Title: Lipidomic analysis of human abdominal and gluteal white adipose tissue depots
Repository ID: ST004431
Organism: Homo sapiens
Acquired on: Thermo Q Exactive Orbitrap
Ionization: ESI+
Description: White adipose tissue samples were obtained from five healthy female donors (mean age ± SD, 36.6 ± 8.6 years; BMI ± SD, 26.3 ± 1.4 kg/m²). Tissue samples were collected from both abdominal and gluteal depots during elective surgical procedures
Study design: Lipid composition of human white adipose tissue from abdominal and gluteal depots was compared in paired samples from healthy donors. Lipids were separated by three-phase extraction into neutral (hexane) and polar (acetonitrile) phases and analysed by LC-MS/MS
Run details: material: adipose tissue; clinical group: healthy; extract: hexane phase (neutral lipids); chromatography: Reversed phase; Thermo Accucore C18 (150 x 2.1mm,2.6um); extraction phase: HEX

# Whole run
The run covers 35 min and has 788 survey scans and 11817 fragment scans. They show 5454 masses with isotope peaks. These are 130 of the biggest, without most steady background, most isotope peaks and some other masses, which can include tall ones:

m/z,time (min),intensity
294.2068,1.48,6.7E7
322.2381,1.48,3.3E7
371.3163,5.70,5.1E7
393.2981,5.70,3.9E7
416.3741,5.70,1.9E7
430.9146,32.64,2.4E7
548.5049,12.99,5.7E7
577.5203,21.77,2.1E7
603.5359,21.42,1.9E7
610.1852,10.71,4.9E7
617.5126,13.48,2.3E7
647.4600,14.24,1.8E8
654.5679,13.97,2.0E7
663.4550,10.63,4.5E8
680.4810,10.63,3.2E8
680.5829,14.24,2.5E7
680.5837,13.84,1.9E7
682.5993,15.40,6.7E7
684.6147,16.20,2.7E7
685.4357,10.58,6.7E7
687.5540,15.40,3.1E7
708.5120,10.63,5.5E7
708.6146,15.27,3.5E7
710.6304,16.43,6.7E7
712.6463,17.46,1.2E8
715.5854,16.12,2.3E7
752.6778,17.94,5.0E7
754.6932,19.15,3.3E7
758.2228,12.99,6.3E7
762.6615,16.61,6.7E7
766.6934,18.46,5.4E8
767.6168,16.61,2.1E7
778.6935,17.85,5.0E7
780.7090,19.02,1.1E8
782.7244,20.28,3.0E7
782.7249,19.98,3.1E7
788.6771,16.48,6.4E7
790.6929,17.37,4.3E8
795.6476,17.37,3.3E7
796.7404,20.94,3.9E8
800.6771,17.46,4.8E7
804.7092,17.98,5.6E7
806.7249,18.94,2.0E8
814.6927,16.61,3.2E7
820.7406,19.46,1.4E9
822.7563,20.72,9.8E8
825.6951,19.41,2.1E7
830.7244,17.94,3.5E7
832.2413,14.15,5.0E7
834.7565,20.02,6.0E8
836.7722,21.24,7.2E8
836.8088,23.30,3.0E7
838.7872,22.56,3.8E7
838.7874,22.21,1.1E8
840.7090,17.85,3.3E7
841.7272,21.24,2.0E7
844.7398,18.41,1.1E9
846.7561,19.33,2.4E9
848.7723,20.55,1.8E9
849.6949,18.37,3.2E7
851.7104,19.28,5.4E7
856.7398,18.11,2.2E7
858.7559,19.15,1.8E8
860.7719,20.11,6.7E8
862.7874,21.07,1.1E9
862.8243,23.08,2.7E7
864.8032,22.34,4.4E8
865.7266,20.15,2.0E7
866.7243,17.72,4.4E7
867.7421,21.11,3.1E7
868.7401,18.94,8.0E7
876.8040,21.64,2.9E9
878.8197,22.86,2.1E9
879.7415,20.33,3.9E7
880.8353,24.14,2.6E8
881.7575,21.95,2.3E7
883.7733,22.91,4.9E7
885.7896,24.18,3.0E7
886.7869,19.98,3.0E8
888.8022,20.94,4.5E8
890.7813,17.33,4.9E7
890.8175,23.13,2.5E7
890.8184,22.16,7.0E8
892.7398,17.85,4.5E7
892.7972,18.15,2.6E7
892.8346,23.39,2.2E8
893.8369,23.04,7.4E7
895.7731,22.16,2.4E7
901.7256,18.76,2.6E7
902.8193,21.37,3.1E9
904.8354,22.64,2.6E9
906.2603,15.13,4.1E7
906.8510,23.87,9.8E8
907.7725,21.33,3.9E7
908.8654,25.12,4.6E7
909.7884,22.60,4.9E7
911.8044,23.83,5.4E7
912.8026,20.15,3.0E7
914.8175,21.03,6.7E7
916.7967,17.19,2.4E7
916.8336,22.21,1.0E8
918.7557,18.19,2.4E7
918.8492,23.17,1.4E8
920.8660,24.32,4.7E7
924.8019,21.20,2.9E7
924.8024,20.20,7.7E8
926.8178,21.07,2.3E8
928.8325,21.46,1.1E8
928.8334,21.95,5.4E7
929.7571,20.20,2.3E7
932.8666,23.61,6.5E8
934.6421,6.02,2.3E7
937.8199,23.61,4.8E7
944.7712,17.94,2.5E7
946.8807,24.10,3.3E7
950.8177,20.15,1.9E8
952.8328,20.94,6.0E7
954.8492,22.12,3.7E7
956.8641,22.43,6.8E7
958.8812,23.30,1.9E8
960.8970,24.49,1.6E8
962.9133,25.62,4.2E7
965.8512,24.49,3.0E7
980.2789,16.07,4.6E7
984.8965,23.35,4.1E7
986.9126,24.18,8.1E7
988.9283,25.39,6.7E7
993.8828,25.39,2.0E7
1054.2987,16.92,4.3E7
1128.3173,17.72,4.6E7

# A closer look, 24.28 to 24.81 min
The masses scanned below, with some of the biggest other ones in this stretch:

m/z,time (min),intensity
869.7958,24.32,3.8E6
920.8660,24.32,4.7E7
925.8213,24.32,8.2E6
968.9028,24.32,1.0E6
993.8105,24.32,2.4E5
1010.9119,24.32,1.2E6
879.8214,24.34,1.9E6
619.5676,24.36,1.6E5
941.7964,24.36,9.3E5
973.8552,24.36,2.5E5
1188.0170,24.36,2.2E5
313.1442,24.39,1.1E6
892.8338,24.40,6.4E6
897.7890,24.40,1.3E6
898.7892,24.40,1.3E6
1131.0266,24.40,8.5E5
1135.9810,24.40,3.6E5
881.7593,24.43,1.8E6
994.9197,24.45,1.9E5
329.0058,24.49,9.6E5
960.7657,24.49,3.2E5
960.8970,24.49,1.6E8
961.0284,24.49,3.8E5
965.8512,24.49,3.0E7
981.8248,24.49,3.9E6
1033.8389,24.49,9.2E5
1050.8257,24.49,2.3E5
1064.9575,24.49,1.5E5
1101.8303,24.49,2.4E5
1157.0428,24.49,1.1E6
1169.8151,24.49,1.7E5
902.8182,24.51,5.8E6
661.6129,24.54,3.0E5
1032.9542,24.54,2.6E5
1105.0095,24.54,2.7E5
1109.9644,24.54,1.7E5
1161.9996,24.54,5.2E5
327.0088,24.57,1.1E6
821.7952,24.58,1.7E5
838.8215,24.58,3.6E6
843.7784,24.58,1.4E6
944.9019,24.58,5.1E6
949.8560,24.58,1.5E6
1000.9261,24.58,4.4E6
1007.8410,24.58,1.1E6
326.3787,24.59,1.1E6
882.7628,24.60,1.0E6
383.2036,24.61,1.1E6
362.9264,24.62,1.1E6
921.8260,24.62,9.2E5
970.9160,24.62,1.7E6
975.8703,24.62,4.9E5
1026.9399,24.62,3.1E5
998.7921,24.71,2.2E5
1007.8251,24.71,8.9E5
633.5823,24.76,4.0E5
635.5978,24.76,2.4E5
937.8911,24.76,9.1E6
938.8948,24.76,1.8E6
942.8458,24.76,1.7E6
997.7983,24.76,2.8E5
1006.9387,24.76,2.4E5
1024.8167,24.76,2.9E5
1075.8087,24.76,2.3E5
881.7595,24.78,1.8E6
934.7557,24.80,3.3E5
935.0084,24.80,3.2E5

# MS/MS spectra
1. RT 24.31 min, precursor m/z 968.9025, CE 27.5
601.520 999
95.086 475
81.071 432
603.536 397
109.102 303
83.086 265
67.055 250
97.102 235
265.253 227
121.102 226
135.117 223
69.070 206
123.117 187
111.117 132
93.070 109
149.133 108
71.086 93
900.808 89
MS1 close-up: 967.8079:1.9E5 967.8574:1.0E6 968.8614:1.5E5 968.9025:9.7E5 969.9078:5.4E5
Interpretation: The ion is C63H118NO5+. Another ion of the same compound would help confirm this. (p = 0.96).
Peak formulas, by exact mass: 67.055: C5H7+; 69.070: C5H9+; 71.086: C5H11+; 81.071: C6H9+; 83.086: C6H11+; 93.070: C7H9+; 95.086: C7H11+; 97.102: C7H13+; 109.102: C8H13+; 111.117: C8H15+; 265.253: C18H33O+; 601.520: C39H69O4+; 603.536: C39H71O4+

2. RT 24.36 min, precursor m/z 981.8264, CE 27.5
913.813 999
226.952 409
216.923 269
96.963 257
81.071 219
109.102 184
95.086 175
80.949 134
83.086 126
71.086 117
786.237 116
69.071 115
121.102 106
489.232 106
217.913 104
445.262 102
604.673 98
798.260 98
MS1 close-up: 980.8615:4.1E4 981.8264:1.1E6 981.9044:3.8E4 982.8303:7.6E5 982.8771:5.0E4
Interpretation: The ion is C61H114KO6+. Another ion of the same compound would help confirm this.

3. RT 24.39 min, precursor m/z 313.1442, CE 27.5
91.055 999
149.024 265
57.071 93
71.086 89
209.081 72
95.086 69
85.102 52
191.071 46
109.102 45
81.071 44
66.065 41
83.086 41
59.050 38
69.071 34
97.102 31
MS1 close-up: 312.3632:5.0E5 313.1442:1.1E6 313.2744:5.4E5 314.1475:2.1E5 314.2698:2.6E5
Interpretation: [M+H]+ of C19H20O4; probably Benzyl butyl phthalate, CCCCOC(=O)c1ccccc1C(=O)OCc1ccccc1 or a near isomer. (p = 0.89). Likely class: Benzene and substituted derivatives.
Peak formulas, by exact mass: 57.071: C4H9+; 71.086: C5H11+; 81.071: C6H9+; 83.086: C6H11+; 85.102: C6H13+; 91.055: C7H7+; 95.086: C7H11+; 109.102: C8H13+; 149.024: C8H5O3+; 191.071: C11H11O3+; 209.081: C11H13O4+

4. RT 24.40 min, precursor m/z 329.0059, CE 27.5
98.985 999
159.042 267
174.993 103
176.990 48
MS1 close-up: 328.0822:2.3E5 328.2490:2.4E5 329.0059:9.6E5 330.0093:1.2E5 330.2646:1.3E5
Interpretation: Tentative composition C9H19Cl3O4P+. What was isolated is the M+2 isotope of that ion.

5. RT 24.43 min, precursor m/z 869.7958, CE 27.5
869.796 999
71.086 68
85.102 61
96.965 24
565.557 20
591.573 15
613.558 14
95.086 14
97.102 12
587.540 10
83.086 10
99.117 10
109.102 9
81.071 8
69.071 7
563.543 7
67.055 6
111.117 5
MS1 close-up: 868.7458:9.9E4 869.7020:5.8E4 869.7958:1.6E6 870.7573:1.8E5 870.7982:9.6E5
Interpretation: Tentative composition C55H106NaO5+.
Peak formulas, by exact mass: 67.055: C5H7+; 69.071: C5H9+; 71.086: C5H11+; 81.071: C6H9+; 83.086: C6H11+; 85.102: C6H13+; 95.086: C7H11+; 97.102: C7H13+; 99.117: C7H15+; 109.102: C8H13+; 111.117: C8H15+; 563.543: C37H71O3+; 565.557: C37H73O3+; 587.540: C37H72NaO3+; 613.558: C39H74NaO3+; 869.796: C55H106NaO5+ (precursor)

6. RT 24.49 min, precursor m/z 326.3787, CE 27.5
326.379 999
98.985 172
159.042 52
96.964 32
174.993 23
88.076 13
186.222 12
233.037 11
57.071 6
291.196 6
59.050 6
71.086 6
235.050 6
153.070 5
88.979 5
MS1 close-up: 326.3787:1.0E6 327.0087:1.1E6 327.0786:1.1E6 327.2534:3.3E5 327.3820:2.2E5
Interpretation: Tentative composition C22H48N+.

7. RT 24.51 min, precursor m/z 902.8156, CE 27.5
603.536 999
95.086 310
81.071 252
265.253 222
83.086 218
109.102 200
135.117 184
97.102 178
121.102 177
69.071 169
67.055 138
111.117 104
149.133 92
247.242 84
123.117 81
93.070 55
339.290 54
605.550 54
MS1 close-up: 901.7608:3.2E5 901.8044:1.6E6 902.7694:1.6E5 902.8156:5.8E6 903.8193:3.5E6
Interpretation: Tentative composition C55H109NNaO6+. Another ion of the same compound would help confirm this. (p = 0.89).
Peak formulas, by exact mass: 67.055: C5H7+; 69.071: C5H9+; 81.071: C6H9+; 83.086: C6H11+; 93.070: C7H9+; 95.086: C7H11+; 97.102: C7H13+; 109.102: C8H13+; 111.117: C8H15+; 247.242: C18H31+; 265.253: C18H33O+; 603.536: C37H72NaO4+; 605.550: C37H74NaO4+

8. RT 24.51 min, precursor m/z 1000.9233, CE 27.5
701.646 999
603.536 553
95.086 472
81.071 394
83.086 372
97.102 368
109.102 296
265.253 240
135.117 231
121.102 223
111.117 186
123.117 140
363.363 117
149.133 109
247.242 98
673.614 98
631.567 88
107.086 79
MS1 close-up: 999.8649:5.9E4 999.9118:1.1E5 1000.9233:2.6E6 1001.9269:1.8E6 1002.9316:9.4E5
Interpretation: Likely formula C64H118O6 ([M+NH4]+, ion C64H122NO6+). (p = 0.99). Likely class: Glycerolipids.
Peak formulas, by exact mass: 81.071: C6H9+; 83.086: C6H11+; 95.086: C7H11+; 97.102: C7H13+; 107.086: C8H11+; 109.102: C8H13+; 111.117: C8H15+; 247.242: C18H31+; 265.253: C18H33O+; 363.363: C25H47O+; 603.536: C39H71O4+; 631.567: C41H75O4+; 673.614: C44H81O4+; 701.646: C46H85O4+

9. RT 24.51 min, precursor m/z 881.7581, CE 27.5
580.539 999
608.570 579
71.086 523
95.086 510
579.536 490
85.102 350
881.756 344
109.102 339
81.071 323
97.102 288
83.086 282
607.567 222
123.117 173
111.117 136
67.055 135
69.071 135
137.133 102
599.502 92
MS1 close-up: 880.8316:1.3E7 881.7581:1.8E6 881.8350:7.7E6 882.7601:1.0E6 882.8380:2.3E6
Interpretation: Tentative composition C55H102NaO6+. (p = 0.72) Likely class: Glycerolipids. A better scan would help confirm this. The spectrum may be mixed.
Peak formulas, by exact mass: 67.055: C5H7+; 69.071: C5H9+; 71.086: C5H11+; 81.071: C6H9+; 83.086: C6H11+; 85.102: C6H13+; 95.086: C7H11+; 97.102: C7H13+; 109.102: C8H13+; 111.117: C8H15+; 137.133: C10H17+; 599.502: C37H68NaO4+; 881.756: C55H102NaO6+ (precursor)

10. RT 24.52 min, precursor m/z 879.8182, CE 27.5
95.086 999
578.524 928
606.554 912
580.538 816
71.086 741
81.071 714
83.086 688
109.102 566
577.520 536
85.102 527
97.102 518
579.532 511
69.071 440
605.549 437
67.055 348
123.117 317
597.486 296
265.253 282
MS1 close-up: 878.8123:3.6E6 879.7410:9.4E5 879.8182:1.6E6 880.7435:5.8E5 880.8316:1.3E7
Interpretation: Fragments with one fitting formula: 109.102 C8H13+, 97.102 C7H13+, 95.086 C7H11+, 85.102 C6H13+, 83.086 C6H11+, 81.071 C6H9+, 71.086 C5H11+, 69.071 C5H9+, 67.055 C5H7+. Formula: undetermined. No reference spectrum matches.

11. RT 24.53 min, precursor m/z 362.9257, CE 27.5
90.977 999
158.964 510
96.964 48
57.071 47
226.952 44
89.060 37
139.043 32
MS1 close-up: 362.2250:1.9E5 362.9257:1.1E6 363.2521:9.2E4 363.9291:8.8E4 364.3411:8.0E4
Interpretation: Reads as salt cluster ion. (p = 0.94)

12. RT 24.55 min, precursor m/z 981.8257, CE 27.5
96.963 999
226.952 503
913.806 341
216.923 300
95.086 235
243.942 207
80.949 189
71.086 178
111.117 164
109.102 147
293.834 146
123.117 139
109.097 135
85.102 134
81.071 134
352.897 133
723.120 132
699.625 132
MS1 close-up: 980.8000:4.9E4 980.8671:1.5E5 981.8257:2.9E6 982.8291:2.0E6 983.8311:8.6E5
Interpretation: The ion is C61H114KO6+. Another ion of the same compound would help confirm this.

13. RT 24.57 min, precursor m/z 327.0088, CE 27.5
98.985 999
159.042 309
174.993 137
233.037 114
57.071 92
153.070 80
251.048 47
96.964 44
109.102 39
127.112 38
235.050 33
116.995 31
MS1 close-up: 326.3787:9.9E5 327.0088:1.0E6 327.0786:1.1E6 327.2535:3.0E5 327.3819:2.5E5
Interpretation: Tentative composition C9H19Cl3O4P+. The spectrum may be mixed.

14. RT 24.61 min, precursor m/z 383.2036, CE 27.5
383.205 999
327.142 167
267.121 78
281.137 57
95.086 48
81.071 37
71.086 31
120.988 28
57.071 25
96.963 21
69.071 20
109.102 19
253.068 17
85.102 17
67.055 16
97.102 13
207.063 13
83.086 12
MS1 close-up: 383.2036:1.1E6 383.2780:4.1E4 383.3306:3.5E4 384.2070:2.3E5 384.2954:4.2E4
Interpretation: [M+Na]+ of C18H32O7, probably Tributyl citrate, CCCCOC(=O)CC(O)(CC(=O)OCCCC)C(=O)OCCCC. (p = 0.84). Likely class: Carboxylic acids and derivatives.
Ranked candidates for C18H32O7 [M+Na]+: Tributyl citrate, CCCCOC(=O)CC(O)(CC(=O)OCCCC)C(=O)OCCCC, p=84%; tris(2-methylpropyl) 2-hydroxypropane-1,2,3-tricarboxylate, CC(C)COC(=O)CC(O)(CC(=O)OCC(C)C)C(=O)OCC(C)C, p=6%; not listed, p=10%
Peak formulas, by exact mass: 57.071: C4H9+ (piece *CCCC); 67.055: C5H7+; 69.071: C5H9+; 71.086: C5H11+; 81.071: C6H9+; 83.086: C6H11+; 85.102: C6H13+; 95.086: C7H11+; 97.102: C7H13+; 109.102: C8H13+; 207.063: C9H12NaO4+; 267.121: C12H20NaO5+; 281.137: C13H22NaO5+; 327.142: C14H24NaO7+ (C4H8 lost); 383.205: C18H32NaO7+ (precursor)

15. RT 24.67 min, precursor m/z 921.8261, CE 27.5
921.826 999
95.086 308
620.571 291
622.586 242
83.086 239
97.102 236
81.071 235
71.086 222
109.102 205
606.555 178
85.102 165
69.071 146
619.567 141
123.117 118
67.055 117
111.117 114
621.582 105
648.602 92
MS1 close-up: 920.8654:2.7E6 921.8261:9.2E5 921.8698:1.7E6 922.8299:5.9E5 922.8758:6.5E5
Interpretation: Tentative composition C59H110NaO5+. Another ion of the same compound would help confirm this. (p = 0.53) The spectrum may be mixed.
Peak formulas, by exact mass: 67.055: C5H7+; 69.071: C5H9+; 71.086: C5H11+; 81.071: C6H9+; 83.086: C6H11+; 85.102: C6H13+; 95.086: C7H11+; 97.102: C7H13+; 109.102: C8H13+; 111.117: C8H15+; 921.826: C59H110NaO5+ (precursor)

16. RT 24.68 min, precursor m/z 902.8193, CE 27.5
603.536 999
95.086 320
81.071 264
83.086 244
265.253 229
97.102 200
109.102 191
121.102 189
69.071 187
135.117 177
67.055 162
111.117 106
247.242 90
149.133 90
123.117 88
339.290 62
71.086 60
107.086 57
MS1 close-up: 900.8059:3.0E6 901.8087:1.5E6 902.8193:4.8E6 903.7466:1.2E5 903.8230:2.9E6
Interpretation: Tentative composition C55H109NNaO6+. Another ion of the same compound would help confirm this. (p = 0.83).
Peak formulas, by exact mass: 67.055: C5H7+; 69.071: C5H9+; 71.086: C5H11+; 81.071: C6H9+; 83.086: C6H11+; 95.086: C7H11+; 97.102: C7H13+; 107.086: C8H11+; 109.102: C8H13+; 111.117: C8H15+; 247.242: C18H31+; 265.253: C18H33O+; 603.536: C37H72NaO4+

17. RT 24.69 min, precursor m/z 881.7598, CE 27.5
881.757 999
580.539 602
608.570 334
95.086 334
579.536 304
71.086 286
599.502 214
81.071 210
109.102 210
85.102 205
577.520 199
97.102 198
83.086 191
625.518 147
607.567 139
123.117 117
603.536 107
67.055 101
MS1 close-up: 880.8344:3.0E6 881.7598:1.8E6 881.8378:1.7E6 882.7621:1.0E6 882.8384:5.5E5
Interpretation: The ion is C55H102NaO6+. (p = 0.94). Likely class: Glycerolipids. A better scan would help confirm this.
Peak formulas, by exact mass: 67.055: C5H7+; 71.086: C5H11+; 81.071: C6H9+; 83.086: C6H11+; 85.102: C6H13+; 95.086: C7H11+; 97.102: C7H13+; 109.102: C8H13+; 599.502: C37H68NaO4+; 625.518: C39H70NaO4+; 881.757: C55H102NaO6+ (precursor)

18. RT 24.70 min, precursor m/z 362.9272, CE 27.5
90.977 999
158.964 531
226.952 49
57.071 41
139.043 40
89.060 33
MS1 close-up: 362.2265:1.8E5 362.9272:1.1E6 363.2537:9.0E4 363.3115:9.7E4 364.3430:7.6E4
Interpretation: Reads as salt cluster ion. (p = 0.94)

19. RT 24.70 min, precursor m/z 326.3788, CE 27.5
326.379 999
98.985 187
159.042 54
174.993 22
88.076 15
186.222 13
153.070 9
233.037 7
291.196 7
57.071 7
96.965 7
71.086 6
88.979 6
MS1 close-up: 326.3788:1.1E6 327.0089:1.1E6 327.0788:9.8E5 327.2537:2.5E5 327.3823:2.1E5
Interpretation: Tentative composition C22H48N+.

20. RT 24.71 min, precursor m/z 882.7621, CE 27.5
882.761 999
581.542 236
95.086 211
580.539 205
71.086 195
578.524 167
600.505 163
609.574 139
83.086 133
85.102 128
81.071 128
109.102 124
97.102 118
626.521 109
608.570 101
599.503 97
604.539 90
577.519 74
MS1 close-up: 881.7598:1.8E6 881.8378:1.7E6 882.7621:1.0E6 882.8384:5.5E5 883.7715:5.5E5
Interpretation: The ion is C55H102NaO6+. (p = 0.94) Likely class: Glycerolipids. What was isolated is the M+1 isotope of that ion.

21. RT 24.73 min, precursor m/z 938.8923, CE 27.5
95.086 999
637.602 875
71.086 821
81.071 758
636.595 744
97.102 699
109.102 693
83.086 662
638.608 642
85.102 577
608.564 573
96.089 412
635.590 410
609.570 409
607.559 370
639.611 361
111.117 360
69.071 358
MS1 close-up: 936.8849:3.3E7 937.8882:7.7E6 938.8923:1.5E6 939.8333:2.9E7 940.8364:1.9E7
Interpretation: Fragments with one fitting formula: 111.117 C8H15+, 109.102 C8H13+, 97.102 C7H13+, 95.086 C7H11+, 85.102 C6H13+, 83.086 C6H11+, 81.071 C6H9+, 71.086 C5H11+, 69.071 C5H9+. Formula: undetermined. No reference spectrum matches.

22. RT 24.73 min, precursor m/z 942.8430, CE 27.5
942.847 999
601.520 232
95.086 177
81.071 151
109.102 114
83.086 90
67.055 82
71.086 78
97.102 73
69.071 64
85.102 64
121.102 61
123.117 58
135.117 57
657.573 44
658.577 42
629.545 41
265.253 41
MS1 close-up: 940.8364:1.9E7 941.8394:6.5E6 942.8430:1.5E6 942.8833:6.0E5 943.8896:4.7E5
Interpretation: Fragments with one fitting formula: 109.102 C8H13+, 97.102 C7H13+, 95.086 C7H11+, 85.102 C6H13+, 83.086 C6H11+, 81.071 C6H9+, 71.086 C5H11+, 69.071 C5H9+, 67.055 C5H7+. Formula: undetermined. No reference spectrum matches.

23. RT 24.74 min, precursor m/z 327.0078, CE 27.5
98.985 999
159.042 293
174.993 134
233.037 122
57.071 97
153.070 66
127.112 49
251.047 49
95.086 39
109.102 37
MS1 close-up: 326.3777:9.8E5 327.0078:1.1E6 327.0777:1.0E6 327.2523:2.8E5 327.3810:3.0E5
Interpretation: Tentative composition C9H19Cl3O4P+. The spectrum may be mixed.

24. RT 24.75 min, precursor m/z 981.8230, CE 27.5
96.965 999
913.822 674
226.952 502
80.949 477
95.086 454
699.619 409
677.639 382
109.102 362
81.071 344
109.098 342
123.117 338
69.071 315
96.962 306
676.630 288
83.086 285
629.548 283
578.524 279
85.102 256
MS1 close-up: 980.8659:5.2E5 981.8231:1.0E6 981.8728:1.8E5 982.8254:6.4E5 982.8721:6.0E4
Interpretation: The ion is C61H114KO6+. Another ion of the same compound would help confirm this.

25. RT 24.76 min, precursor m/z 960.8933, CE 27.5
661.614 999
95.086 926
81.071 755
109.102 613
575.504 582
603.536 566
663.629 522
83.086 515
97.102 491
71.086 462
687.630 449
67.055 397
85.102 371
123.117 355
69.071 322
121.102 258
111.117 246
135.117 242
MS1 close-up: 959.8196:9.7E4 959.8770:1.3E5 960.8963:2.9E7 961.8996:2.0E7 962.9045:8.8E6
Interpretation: This mass peaks at the same time as that of scan 2, and together they fit one molecule, C61H114O6, as [M+K]+ there and [M+NH4]+ here. Level 3: TG 58:2 | C61H114O6 | [M+NH4]+.
Peak formulas, by exact mass: 67.055: C5H7+; 69.071: C5H9+; 71.086: C5H11+; 81.071: C6H9+; 83.086: C6H11+; 85.102: C6H13+; 95.086: C7H11+; 97.102: C7H13+; 109.102: C8H13+; 111.117: C8H15+; 575.504: C37H67O4+; 603.536: C39H71O4+; 661.614: C43H81O4+; 663.629: C43H83O4+; 687.630: C45H83O4+

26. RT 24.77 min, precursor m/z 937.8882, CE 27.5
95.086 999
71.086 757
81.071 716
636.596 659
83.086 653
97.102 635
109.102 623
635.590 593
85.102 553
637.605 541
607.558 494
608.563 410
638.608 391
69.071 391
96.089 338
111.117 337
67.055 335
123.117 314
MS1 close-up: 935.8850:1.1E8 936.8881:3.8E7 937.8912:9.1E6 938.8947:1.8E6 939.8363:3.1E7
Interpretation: Tentative composition C58H117N2O6+. Another ion of the same compound would help confirm this. (p = 0.72).
Peak formulas, by exact mass: 67.055: C5H7+; 69.071: C5H9+; 71.086: C5H11+; 81.071: C6H9+; 83.086: C6H11+; 85.102: C6H13+; 95.086: C7H11+; 97.102: C7H13+; 109.102: C8H13+; 111.117: C8H15+; 608.563: C38H74NO4+; 636.596: C40H78NO4+

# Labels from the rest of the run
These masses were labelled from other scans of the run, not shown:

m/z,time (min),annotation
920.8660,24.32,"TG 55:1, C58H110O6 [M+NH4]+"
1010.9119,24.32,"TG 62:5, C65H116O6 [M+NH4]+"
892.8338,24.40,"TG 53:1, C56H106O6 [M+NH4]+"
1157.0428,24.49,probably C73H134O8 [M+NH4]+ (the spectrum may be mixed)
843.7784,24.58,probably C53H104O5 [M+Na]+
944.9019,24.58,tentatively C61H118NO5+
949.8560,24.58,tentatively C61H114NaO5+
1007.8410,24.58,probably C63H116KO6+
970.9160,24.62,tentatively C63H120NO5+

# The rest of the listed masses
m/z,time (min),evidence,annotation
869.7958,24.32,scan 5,tentatively C55H106NaO5+
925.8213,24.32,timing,probably [M+Na]+ of the molecule that gives 920.8660 (TG 55:1)
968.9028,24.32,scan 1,probably C63H118NO5+
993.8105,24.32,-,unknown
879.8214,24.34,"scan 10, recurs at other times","unknown (perhaps background, or a peak's tail)"
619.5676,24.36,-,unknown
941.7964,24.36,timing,probably [M+K]+ of the molecule that gives 920.8660 (TG 55:1)
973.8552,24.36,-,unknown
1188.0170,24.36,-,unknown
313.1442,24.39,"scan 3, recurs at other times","likely Benzyl butyl phthalate or an isomer, C19H20O4 [M+H]+, usually a lab contaminant (perhaps background, or a peak's tail)"
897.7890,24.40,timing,probably [M+Na]+ of the molecule that gives 892.8338 (TG 53:1)
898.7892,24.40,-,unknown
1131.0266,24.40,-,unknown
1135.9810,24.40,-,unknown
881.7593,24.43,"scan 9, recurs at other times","tentatively C55H102NaO6+ (the spectrum may be mixed) (perhaps background, or a peak's tail)"
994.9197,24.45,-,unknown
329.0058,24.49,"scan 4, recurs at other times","perhaps an isotope peak of C9H19Cl3O4P+ (perhaps background, or a peak's tail)"
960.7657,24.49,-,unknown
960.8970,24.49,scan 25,"TG 58:2, C61H114O6 [M+NH4]+"
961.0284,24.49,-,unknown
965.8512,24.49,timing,probably [M+Na]+ of the molecule that gives 960.8970 (TG 58:2)
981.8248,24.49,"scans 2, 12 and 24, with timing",probably [M+K]+ of the molecule that gives 960.8970 (TG 58:2)
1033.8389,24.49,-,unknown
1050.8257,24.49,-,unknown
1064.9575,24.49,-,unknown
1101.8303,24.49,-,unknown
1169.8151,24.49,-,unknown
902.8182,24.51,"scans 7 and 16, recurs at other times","tentatively C55H109NNaO6+ (perhaps background, or a peak's tail)"
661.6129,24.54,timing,probably an in-source fragment of the molecule that gives 960.8970 (TG 58:2)
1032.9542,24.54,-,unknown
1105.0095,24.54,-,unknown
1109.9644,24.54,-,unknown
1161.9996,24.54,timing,probably [M+Na]+ of the molecule that gives 1157.0428 (C73H134O8)
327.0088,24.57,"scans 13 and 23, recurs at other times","tentatively C9H19Cl3O4P+ (the spectrum may be mixed) (perhaps background, or a peak's tail)"
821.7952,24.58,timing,probably [M+H]+ of the molecule that gives 843.7784 (C53H104O5)
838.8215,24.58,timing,probably [M+NH4]+ of the molecule that gives 843.7784 (C53H104O5)
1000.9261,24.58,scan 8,probably C64H118O6 [M+NH4]+
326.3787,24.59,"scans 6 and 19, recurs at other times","tentatively C22H48N+ (perhaps background, or a peak's tail)"
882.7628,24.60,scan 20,perhaps an isotope peak of C55H102NaO6+
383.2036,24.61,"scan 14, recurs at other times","likely Tributyl citrate, C18H32O7 [M+Na]+, usually a lab contaminant (perhaps background, or a peak's tail)"
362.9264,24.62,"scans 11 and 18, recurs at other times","probably a salt cluster ion (perhaps background, or a peak's tail)"
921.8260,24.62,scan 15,tentatively C59H110NaO5+ (the spectrum may be mixed)
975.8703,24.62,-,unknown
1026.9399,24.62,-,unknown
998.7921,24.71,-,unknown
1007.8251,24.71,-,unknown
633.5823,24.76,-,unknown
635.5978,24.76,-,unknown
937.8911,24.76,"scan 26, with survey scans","probably an isotope peak of 934.8821, and not the ion that its scan alone suggests"
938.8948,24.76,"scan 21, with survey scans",probably an isotope peak of 934.8821
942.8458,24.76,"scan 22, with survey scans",probably an isotope peak of 939.8362
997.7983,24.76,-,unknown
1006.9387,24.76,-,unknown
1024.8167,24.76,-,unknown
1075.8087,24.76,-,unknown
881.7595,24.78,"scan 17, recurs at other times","probably C55H102NaO6+ (perhaps background, or a peak's tail)"
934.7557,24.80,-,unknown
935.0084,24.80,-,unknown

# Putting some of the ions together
- At 24.32 min, 3 masses probably come from one molecule, TG 55:1 (C58H110O6): 920.8660 [M+NH4]+, 925.8213 [M+Na]+ and 941.7964 [M+K]+.
- At 24.40 min, 2 masses probably come from one molecule, TG 53:1 (C56H106O6): 892.8338 [M+NH4]+ and 897.7890 [M+Na]+.
- At 24.49 min, 4 masses probably come from one molecule, TG 58:2 (C61H114O6): 960.8970 [M+NH4]+, 965.8512 [M+Na]+, 981.8248 [M+K]+ and 661.6129 fragment.
- At 24.49 min, 2 masses probably come from one molecule, C73H134O8: 1157.0428 [M+NH4]+ and 1161.9996 [M+Na]+.
- At 24.58 min, 3 masses probably come from one molecule, C53H104O5: 843.7784 [M+Na]+, 821.7952 [M+H]+ and 838.8215 [M+NH4]+.